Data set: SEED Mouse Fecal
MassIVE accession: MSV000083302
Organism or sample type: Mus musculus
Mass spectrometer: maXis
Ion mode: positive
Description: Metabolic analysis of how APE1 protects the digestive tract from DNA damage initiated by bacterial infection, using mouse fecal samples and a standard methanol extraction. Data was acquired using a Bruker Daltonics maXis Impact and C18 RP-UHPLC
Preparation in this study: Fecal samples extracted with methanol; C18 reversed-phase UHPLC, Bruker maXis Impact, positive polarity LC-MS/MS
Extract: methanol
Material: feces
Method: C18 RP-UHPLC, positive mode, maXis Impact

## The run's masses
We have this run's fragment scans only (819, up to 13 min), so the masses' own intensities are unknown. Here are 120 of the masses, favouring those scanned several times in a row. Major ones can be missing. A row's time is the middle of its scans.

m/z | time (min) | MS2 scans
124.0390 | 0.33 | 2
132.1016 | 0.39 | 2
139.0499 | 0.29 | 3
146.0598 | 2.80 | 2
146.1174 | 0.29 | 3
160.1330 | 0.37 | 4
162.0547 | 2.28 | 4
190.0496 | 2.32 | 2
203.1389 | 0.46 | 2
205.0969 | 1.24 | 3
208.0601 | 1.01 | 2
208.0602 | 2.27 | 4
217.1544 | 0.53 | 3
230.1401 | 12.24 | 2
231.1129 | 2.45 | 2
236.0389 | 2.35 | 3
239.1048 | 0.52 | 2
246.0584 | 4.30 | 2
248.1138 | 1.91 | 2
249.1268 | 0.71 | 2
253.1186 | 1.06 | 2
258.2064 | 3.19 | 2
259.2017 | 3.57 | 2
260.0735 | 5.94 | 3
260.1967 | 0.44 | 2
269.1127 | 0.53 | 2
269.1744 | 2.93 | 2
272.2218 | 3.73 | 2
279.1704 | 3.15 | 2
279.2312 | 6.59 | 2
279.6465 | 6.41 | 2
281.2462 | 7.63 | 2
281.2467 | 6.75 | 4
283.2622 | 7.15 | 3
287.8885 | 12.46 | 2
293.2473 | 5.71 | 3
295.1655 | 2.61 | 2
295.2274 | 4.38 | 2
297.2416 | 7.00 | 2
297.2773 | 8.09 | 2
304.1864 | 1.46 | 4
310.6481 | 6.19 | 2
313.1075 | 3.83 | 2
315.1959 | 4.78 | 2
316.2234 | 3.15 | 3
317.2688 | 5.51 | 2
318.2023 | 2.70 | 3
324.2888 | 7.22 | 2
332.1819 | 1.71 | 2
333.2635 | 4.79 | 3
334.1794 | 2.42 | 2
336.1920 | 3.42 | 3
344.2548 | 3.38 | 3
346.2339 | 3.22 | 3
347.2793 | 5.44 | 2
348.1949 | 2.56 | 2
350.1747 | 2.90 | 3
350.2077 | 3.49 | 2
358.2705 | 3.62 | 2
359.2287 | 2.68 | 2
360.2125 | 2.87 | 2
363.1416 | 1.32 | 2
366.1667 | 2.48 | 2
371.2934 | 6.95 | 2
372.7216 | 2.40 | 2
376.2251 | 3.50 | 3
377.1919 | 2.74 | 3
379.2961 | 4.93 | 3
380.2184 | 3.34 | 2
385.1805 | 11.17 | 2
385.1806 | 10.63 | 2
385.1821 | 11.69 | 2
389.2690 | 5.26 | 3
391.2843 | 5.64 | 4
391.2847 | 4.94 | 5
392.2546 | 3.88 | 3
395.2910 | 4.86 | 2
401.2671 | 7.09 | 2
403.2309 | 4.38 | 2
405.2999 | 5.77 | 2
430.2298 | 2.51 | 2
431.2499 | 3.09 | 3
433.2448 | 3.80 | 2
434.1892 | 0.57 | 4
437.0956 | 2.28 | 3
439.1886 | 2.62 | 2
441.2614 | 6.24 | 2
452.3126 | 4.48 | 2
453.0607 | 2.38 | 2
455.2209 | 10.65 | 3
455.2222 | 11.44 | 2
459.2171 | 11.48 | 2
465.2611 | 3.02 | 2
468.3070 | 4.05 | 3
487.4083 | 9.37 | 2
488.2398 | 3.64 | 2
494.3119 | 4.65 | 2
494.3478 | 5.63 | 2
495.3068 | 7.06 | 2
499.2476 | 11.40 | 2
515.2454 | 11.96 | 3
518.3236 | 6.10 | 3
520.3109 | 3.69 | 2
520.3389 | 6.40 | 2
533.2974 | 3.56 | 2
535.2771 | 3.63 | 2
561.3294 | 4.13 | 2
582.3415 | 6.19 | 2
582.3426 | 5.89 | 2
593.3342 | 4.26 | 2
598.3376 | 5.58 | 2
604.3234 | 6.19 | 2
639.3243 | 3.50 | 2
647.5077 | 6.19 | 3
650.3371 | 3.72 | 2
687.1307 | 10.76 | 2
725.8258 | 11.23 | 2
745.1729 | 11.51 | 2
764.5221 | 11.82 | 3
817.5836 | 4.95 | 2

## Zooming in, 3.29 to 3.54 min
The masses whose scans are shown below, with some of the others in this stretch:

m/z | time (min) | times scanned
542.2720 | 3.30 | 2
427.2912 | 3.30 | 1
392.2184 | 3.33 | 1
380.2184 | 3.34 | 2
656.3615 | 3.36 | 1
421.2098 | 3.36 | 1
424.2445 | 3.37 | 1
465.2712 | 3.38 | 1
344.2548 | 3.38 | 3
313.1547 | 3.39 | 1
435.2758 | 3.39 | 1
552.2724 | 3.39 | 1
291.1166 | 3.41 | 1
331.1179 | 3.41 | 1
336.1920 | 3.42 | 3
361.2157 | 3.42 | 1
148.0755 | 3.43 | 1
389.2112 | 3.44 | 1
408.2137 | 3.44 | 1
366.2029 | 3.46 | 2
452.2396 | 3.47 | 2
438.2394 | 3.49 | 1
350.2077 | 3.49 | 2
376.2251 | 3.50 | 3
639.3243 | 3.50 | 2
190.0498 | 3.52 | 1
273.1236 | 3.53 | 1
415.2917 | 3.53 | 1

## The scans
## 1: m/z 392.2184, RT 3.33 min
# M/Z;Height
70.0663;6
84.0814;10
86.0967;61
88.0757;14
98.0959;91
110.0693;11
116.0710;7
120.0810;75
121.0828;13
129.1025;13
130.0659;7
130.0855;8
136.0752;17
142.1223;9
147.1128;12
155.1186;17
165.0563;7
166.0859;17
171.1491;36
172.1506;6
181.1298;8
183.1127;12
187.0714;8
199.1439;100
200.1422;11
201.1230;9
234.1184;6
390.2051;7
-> Tentative formulas, best first: C20H30N3O5+ 0.13. By mass alone: 155.1186 C8H15N2O+, 130.0659 C9H8N+, 129.1025 C6H13N2O+, 120.0810 C8H10N+, 116.0710 C5H10NO2+, 98.0959 C6H12N+, 88.0757 C4H10NO+, 86.0967 C5H12N+, 84.0814 C5H10N+.

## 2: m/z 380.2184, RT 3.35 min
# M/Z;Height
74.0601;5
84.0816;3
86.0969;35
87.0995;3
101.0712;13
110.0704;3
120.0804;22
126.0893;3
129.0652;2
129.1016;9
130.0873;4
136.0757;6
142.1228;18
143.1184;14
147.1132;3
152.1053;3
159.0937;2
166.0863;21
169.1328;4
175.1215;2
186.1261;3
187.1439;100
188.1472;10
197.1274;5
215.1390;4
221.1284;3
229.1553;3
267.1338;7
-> [M+H]+ of C19H29N3O5; a weak lead is Thr-Ile-Phe, CCC(C)C(NC(=O)C(N)C(C)O)C(=O)NC(Cc1ccccc1)C(=O)O or something close to it. Estimated probability 0.52.
Ranked candidates for C19H29N3O5 [M+H]+: Thr-Ile-Phe, CCC(C)C(NC(=O)C(N)C(C)O)C(=O)NC(Cc1ccccc1)C(=O)O (0.44); Thr-Leu-Phe, CC(C)CC(NC(=O)C(N)C(C)O)C(=O)NC(Cc1ccccc1)C(=O)O (0.07); not listed (0.49)
Peak formulas, by exact mass: 74.0601: C3H8NO+; 86.0969: C5H12N+; 101.0712: C4H9N2O+; 120.0804: C8H10N+; 129.1016: C6H13N2O+; 136.0757: C8H10NO+; 142.1228: C8H16NO+; 143.1184: C7H15N2O+; 166.0863: C9H12NO2+; 187.1439: C9H19N2O2+; 197.1274: C10H17N2O2+; 215.1390: C10H19N2O3+; 267.1338: C13H19N2O4+

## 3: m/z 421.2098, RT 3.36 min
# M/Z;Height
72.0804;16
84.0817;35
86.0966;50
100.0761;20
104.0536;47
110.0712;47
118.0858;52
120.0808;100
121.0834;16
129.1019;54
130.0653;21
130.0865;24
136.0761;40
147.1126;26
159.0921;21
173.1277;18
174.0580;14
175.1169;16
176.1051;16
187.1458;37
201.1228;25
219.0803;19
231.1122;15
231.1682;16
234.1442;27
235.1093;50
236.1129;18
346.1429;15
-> By mass alone: 136.0761 C8H10NO+, 130.0865 C6H12NO2+, 130.0653 C9H8N+, 120.0808 C8H10N+, 118.0858 C5H12NO2+, 100.0761 C5H10NO+, 86.0966 C5H12N+, 72.0804 C4H10N+.

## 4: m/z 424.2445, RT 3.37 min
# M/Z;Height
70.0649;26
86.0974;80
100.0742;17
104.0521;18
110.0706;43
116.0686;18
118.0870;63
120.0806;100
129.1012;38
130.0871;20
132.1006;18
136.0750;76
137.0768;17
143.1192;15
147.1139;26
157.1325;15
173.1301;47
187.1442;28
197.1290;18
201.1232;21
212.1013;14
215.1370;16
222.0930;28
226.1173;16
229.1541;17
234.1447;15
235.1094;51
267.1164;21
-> C21H34N3O6+; most likely C21H33N3O6 as [M+H]+. No structure assigned. A better scan would help confirm this. Estimated probability 0.89.
Peak formulas, by exact mass: 70.0649: C4H8N+; 110.0706: C5H8N3+; 118.0870: C5H12NO2+; 120.0806: C8H10N+; 129.1012: C6H13N2O+; 130.0871: C6H12NO2+; 132.1006: C6H14NO2+; 136.0750: C8H10NO+; 157.1325: C8H17N2O+; 187.1442: C9H19N2O2+; 197.1290: C10H17N2O2+; 201.1232: C9H17N2O3+; 212.1013: C9H14N3O3+; 226.1173: C10H16N3O3+; 229.1541: C11H21N2O3+; 234.1447: C9H20N3O4+

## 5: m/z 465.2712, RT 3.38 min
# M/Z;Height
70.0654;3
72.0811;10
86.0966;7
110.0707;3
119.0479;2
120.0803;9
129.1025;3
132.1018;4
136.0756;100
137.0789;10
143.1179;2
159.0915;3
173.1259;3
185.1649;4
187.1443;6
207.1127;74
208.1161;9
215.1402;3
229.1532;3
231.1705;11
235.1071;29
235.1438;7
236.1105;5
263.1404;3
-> Tentative composition C23H37N4O6+. Estimated probability 0.83.
Peak formulas, by exact mass: 72.0811: C4H10N+; 86.0966: C5H12N+; 120.0803: C8H10N+; 132.1018: C6H14NO2+; 136.0756: C8H10NO+; 187.1443: C9H19N2O2+; 207.1127: C11H15N2O2+; 231.1705: C11H23N2O3+; 235.1071: C12H15N2O3+; 235.1438: C13H19N2O2+

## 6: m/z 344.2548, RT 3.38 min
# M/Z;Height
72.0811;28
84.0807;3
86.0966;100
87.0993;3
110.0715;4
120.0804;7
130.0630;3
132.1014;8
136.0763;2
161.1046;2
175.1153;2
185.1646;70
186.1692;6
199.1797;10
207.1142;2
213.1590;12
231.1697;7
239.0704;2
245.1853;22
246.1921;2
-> C17H34N3O4+; most likely C17H33N3O4 as [M+H]+. No structure assigned. Estimated probability 0.96.
Ranked candidates for C17H33N3O4 [M+H]+: Val-Ile-Ile, CCC(C)C(NC(=O)C(NC(=O)C(N)C(C)C)C(C)CC)C(=O)O (0.06); Val-Ile-Leu, CCC(C)C(NC(=O)C(N)C(C)C)C(=O)NC(CC(C)C)C(=O)O (0.04); Val-Leu-Ile, CCC(C)C(NC(=O)C(CC(C)C)NC(=O)C(N)C(C)C)C(=O)O (0.03); not listed (0.87)
Peak formulas, by exact mass: 72.0811: C4H10N+; 86.0966: C5H12N+; 120.0804: C8H10N+; 132.1014: C6H14NO2+; 185.1646: C10H21N2O+; 199.1797: C11H23N2O+; 213.1590: C11H21N2O2+; 231.1697: C11H23N2O3+; 245.1853: C12H25N2O3+

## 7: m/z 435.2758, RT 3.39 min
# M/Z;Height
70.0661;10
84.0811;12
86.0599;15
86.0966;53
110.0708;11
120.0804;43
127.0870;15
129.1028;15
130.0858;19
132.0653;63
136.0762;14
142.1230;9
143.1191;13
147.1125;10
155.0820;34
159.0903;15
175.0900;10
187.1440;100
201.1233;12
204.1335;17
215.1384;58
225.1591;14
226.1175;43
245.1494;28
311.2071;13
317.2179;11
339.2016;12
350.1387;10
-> By mass alone: 147.1125 C6H15N2O2+, 142.1230 C8H16NO+, 136.0762 C8H10NO+, 132.0653 C5H10NO3+, 129.1028 C6H13N2O+, 127.0870 C6H11N2O+, 120.0804 C8H10N+, 86.0966 C5H12N+, 86.0599 C4H8NO+, 84.0811 C5H10N+.

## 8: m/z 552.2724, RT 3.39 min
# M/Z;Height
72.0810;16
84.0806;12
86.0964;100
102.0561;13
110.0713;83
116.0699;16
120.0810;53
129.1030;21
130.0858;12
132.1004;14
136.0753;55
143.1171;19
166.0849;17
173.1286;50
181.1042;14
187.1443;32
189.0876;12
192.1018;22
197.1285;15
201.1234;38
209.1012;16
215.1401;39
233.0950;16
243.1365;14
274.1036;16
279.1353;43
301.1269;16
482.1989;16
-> By mass alone: 129.1030 C6H13N2O+, 120.0810 C8H10N+, 116.0699 C5H10NO2+, 86.0964 C5H12N+, 84.0806 C5H10N+, 72.0810 C4H10N+.

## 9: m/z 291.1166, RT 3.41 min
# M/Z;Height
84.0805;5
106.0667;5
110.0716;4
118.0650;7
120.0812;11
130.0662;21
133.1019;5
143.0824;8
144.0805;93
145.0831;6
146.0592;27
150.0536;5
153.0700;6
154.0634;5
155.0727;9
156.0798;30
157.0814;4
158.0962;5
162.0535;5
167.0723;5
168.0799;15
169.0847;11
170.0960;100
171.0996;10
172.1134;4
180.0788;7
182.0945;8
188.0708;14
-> C15H19N2O2S+; most likely C15H18N2O2S as [M+H]+. No structure assigned. Estimated probability 0.86.
Ranked candidates for C15H18N2O2S [M+H]+: CSCCC1NC(C(=O)O)Cc2c1[nH]c1ccccc21 (in silico) (0.18); not listed (0.82)
Peak formulas, by exact mass: 84.0805: C5H10N+; 118.0650: C8H8N+; 120.0812: C8H10N+; 133.1019: C10H13+; 144.0805: C10H10N+; 146.0592: C9H8NO+; 150.0536: C8H8NO2+; 153.0700: C12H9+; 156.0798: C11H10N+; 158.0962: C11H12N+; 168.0799: C12H10N+; 170.0960: C12H12N+; 188.0708: C11H10NO2+

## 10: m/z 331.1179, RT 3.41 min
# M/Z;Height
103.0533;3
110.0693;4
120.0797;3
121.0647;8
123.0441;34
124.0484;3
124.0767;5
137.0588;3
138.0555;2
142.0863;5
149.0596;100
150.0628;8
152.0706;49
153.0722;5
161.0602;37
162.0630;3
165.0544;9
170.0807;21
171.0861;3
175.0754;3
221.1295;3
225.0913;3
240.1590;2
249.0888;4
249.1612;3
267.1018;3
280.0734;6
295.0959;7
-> Tentative composition C18H19O6+. A better scan would help confirm this. Estimated probability 0.87.
Peak formulas, by exact mass: 121.0647: C8H9O+; 123.0441: C7H7O2+; 149.0596: C9H9O2+; 161.0602: C10H9O2+; 165.0544: C9H9O3+; 295.0959: C18H15O4+

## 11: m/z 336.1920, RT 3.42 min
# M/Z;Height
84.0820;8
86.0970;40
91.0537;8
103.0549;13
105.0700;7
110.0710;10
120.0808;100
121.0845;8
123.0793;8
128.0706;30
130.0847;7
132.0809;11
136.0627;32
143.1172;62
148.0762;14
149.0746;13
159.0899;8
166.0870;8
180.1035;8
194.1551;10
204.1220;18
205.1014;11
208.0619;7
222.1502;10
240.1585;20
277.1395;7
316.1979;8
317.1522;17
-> C17H26N3O4+; most likely C17H25N3O4 as [M+H]+. No structure assigned. A better scan would help confirm this. Estimated probability 0.76.
Ranked candidates for C17H25N3O4 [M+H]+: Gly-Phe-Leu, CC(C)CC(NC(=O)C(Cc1ccccc1)NC(=O)CN)C(=O)O (0.06); Phe-Ala-Val, CC(NC(=O)C(N)Cc1ccccc1)C(=O)NC(C(=O)O)C(C)C (0.06); Gly-Phe-Ile, CCC(C)C(NC(=O)C(Cc1ccccc1)NC(=O)CN)C(=O)O (0.05); Phe-Gly-Ile, CCC(C)C(NC(=O)CNC(=O)C(N)Cc1ccccc1)C(=O)O (0.04); Phe-Gly-Leu, CC(C)CC(NC(=O)CNC(=O)C(N)Cc1ccccc1)C(=O)O (0.03); not listed (0.76)
Peak formulas, by exact mass: 86.0970: C5H12N+; 91.0537: C7H7+; 103.0549: C8H7+; 105.0700: C8H9+; 110.0710: C5H8N3+; 120.0808: C8H10N+; 123.0793: C8H11O+; 128.0706: C6H10NO2+; 132.0809: C9H10N+; 136.0627: C7H8N2O+•; 143.1172: C7H15N2O+; 148.0762: C9H10NO+; 166.0870: C9H12NO2+; 204.1220: C9H18NO4+; 205.1014: C16H13+; 240.1585: C13H22NO3+

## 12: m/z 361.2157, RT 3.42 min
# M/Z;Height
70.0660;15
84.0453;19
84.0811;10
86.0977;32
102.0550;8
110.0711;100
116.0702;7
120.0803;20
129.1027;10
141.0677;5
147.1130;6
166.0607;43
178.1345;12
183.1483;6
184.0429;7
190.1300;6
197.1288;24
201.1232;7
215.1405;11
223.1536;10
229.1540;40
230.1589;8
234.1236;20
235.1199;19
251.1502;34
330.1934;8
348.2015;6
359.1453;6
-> By mass alone: 129.1027 C6H13N2O+, 120.0803 C8H10N+, 116.0702 C5H10NO2+, 102.0550 C4H8NO2+, 84.0811 C5H10N+, 70.0660 C4H8N+.

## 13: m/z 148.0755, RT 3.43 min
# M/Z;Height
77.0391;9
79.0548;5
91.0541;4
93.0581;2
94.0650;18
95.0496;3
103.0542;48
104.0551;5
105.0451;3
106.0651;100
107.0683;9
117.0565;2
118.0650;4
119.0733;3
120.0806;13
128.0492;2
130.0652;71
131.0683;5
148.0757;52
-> [M+H]+ of C9H9NO, probably O=C1CCc2ccccc2N1. Estimated probability 0.82.
Ranked candidates for C9H9NO [M+H]+: O=C1CCc2ccccc2N1 (0.82); not listed (0.18)
Peak formulas, by exact mass: 77.0391: C6H5+ phenyl; 79.0548: C6H7+; 94.0650: C6H8N+; 103.0542: C8H7+; 106.0651: C7H8N+; 118.0650: C8H8N+; 120.0806: C8H10N+; 130.0652: C9H8N+; 148.0757: precursor

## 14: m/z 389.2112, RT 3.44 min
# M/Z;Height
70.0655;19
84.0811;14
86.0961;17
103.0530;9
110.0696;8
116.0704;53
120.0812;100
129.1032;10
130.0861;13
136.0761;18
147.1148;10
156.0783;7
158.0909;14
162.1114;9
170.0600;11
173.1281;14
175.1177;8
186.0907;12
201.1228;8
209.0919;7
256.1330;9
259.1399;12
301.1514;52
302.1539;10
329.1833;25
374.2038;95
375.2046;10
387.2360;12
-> By mass alone: 136.0761 C8H10NO+, 120.0812 C8H10N+, 116.0704 C5H10NO2+, 86.0961 C5H12N+, 84.0811 C5H10N+, 70.0655 C4H8N+.

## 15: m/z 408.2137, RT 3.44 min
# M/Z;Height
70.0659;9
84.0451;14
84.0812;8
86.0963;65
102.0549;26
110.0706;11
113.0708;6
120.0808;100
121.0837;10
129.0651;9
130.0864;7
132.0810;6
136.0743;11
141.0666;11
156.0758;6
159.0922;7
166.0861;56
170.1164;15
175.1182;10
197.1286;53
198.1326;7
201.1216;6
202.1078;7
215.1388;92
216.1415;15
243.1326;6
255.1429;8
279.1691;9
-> [M+H]+ of C20H29N3O6; a weak lead is Glu-Ile-Phe, CCC(C)C(NC(=O)C(N)CCC(=O)O)C(=O)NC(Cc1ccccc1)C(=O)O or something close to it. Estimated probability 0.53.
Peak formulas, by exact mass: 70.0659: C4H8N+; 84.0451: C4H6NO+; 84.0812: C5H10N+; 86.0963: C5H12N+; 102.0549: C4H8NO2+; 110.0706: C5H8N3+; 113.0708: C5H9N2O+; 120.0808: C8H10N+; 129.0651: C5H9N2O2+; 130.0864: C6H12NO2+; 132.0810: C9H10N+; 141.0666: C6H9N2O2+; 156.0758: C6H10N3O2+; 159.0922: C10H11N2+; 166.0861: C9H12NO2+; 170.1164: C9H16NO2+; 197.1286: C10H17N2O2+; 202.1078: C9H16NO4+; 215.1388: C10H19N2O3+; 243.1326: C11H19N2O4+; 279.1691: C15H23N2O3+

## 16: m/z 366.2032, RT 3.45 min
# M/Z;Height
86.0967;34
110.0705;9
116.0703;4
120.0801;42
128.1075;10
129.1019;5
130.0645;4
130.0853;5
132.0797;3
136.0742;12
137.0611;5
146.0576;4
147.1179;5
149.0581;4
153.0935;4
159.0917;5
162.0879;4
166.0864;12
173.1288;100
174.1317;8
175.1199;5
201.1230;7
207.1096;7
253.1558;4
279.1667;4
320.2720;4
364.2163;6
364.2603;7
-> [M+H]+ of C18H27N3O5; a weak lead is Ser-Leu-Phe, CC(C)CC(NC(=O)C(N)CO)C(=O)NC(Cc1ccccc1)C(=O)O or something close to it. Estimated probability 0.52. Likely class: Polypeptides.
Ranked candidates for C18H27N3O5 [M+H]+: Ser-Leu-Phe, CC(C)CC(NC(=O)C(N)CO)C(=O)NC(Cc1ccccc1)C(=O)O (0.25); Ser-Ile-Phe, CCC(C)C(NC(=O)C(N)CO)C(=O)NC(Cc1ccccc1)C(=O)O (0.07); not listed (0.68)
Peak formulas, by exact mass: 86.0967: C5H12N+; 110.0705: C5H8N3+; 120.0801: C8H10N+; 128.1075: C7H14NO+; 129.1019: C6H13N2O+; 130.0645: C9H8N+; 130.0853: C6H12NO2+; 159.0917: C10H11N2+; 166.0864: C9H12NO2+; 173.1288: C8H17N2O2+; 201.1230: C9H17N2O3+

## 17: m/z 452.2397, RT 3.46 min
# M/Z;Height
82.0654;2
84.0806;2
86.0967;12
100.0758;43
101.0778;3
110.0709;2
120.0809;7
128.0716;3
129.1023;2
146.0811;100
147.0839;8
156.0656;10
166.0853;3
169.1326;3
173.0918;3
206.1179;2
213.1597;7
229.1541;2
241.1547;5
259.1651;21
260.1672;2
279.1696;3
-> C22H34N3O7+; most likely C22H33N3O7 as [M+H]+. No structure assigned. Estimated probability 0.89. Likely class: Carboxylic acids and derivatives.
Peak formulas, by exact mass: 86.0967: C5H12N+; 100.0758: C5H10NO+; 120.0809: C8H10N+; 146.0811: C6H12NO3+; 156.0656: C7H10NO3+; 213.1597: C11H21N2O2+; 241.1547: C12H21N2O3+; 259.1651: C12H23N2O4+

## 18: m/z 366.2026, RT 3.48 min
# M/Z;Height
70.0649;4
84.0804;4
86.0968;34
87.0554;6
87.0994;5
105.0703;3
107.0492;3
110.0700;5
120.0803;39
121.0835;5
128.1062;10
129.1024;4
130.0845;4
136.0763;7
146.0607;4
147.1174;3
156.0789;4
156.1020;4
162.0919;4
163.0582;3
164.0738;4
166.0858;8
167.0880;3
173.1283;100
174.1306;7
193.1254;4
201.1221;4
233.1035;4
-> [M+H]+ of C18H27N3O5; a weak lead is Leu-Ser-Phe, CC(C)CC(N)C(=O)NC(CO)C(=O)NC(Cc1ccccc1)C(=O)O or something close to it. Estimated probability 0.51.
Peak formulas, by exact mass: 70.0649: C4H8N+; 84.0804: C5H10N+; 86.0968: C5H12N+; 87.0554: C3H7N2O+; 110.0700: C5H8N3+; 120.0803: C8H10N+; 128.1062: C7H14NO+; 136.0763: C8H10NO+; 146.0607: C9H8NO+; 166.0858: C9H12NO2+; 173.1283: C8H17N2O2+; 201.1221: C9H17N2O3+

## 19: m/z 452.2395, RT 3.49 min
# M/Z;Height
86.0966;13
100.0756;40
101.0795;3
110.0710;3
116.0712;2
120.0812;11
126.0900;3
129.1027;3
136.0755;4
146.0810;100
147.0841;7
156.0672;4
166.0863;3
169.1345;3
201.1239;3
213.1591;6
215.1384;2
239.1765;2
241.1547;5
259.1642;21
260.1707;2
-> C22H34N3O7+; most likely C22H33N3O7 as [M+H]+. No structure assigned. Estimated probability 0.87. Likely class: Carboxylic acids and derivatives.
Peak formulas, by exact mass: 86.0966: C5H12N+; 100.0756: C5H10NO+; 120.0812: C8H10N+; 146.0810: C6H12NO3+; 213.1591: C11H21N2O2+; 241.1547: C12H21N2O3+; 259.1642: C12H23N2O4+

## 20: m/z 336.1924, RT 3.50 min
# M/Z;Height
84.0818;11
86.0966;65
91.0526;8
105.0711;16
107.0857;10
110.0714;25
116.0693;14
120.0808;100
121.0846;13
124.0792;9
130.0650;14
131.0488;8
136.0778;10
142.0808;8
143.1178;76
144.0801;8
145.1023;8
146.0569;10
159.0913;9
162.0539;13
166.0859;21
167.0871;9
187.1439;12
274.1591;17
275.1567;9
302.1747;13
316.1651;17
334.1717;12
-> C17H26N3O4+; most likely C17H25N3O4 as [M+H]+. No structure assigned. Estimated probability 0.80.
Ranked candidates for C17H25N3O4 [M+H]+: Gly-Leu-Phe, CC(C)CC(NC(=O)CN)C(=O)NC(Cc1ccccc1)C(=O)O (0.34); Leu-Gly-Phe, CC(C)CC(N)C(=O)NCC(=O)NC(Cc1ccccc1)C(=O)O (0.14); Val-Ala-Phe, CC(NC(=O)C(N)C(C)C)C(=O)NC(Cc1ccccc1)C(=O)O (0.09); not listed (0.43)
Peak formulas, by exact mass: 86.0966: C5H12N+; 107.0857: C8H11+; 110.0714: C5H8N3+; 120.0808: C8H10N+; 130.0650: C9H8N+; 131.0488: C9H7O+; 143.1178: C7H15N2O+; 144.0801: C10H10N+; 159.0913: C10H11N2+; 162.0539: C9H8NO2+; 166.0859: C9H12NO2+; 187.1439: C9H19N2O2+

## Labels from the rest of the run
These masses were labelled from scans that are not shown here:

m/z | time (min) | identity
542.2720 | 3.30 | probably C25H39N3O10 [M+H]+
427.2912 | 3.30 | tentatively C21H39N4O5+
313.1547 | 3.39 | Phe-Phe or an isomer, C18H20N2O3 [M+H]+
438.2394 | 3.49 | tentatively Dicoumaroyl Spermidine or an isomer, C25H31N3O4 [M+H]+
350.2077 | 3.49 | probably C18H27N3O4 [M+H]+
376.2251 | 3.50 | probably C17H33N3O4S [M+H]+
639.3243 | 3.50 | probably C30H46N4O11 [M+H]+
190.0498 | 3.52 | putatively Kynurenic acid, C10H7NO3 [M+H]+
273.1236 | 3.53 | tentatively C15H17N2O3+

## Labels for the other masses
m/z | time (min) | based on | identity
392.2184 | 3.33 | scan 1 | unknown
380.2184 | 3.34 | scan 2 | tentatively Thr-Ile-Phe or an isomer, C19H29N3O5 [M+H]+
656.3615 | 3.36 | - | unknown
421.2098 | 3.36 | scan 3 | unknown
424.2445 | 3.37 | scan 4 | probably C21H33N3O6 [M+H]+
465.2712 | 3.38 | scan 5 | tentatively C23H37N4O6+
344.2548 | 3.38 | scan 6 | probably C17H33N3O4 [M+H]+
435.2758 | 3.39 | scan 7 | unknown
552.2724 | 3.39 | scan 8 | unknown
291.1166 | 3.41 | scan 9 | probably C15H18N2O2S [M+H]+
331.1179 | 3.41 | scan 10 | tentatively C18H19O6+
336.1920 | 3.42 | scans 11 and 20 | probably C17H25N3O4 [M+H]+
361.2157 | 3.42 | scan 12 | unknown
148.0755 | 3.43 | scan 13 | likely O=C1CCc2ccccc2N1, C9H9NO [M+H]+
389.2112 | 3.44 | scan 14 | unknown
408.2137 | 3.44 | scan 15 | tentatively Glu-Ile-Phe or an isomer, C20H29N3O6 [M+H]+
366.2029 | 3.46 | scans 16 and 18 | tentatively Ser-Leu-Phe or an isomer, C18H27N3O5 [M+H]+
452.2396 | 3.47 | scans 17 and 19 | probably C22H33N3O7 [M+H]+
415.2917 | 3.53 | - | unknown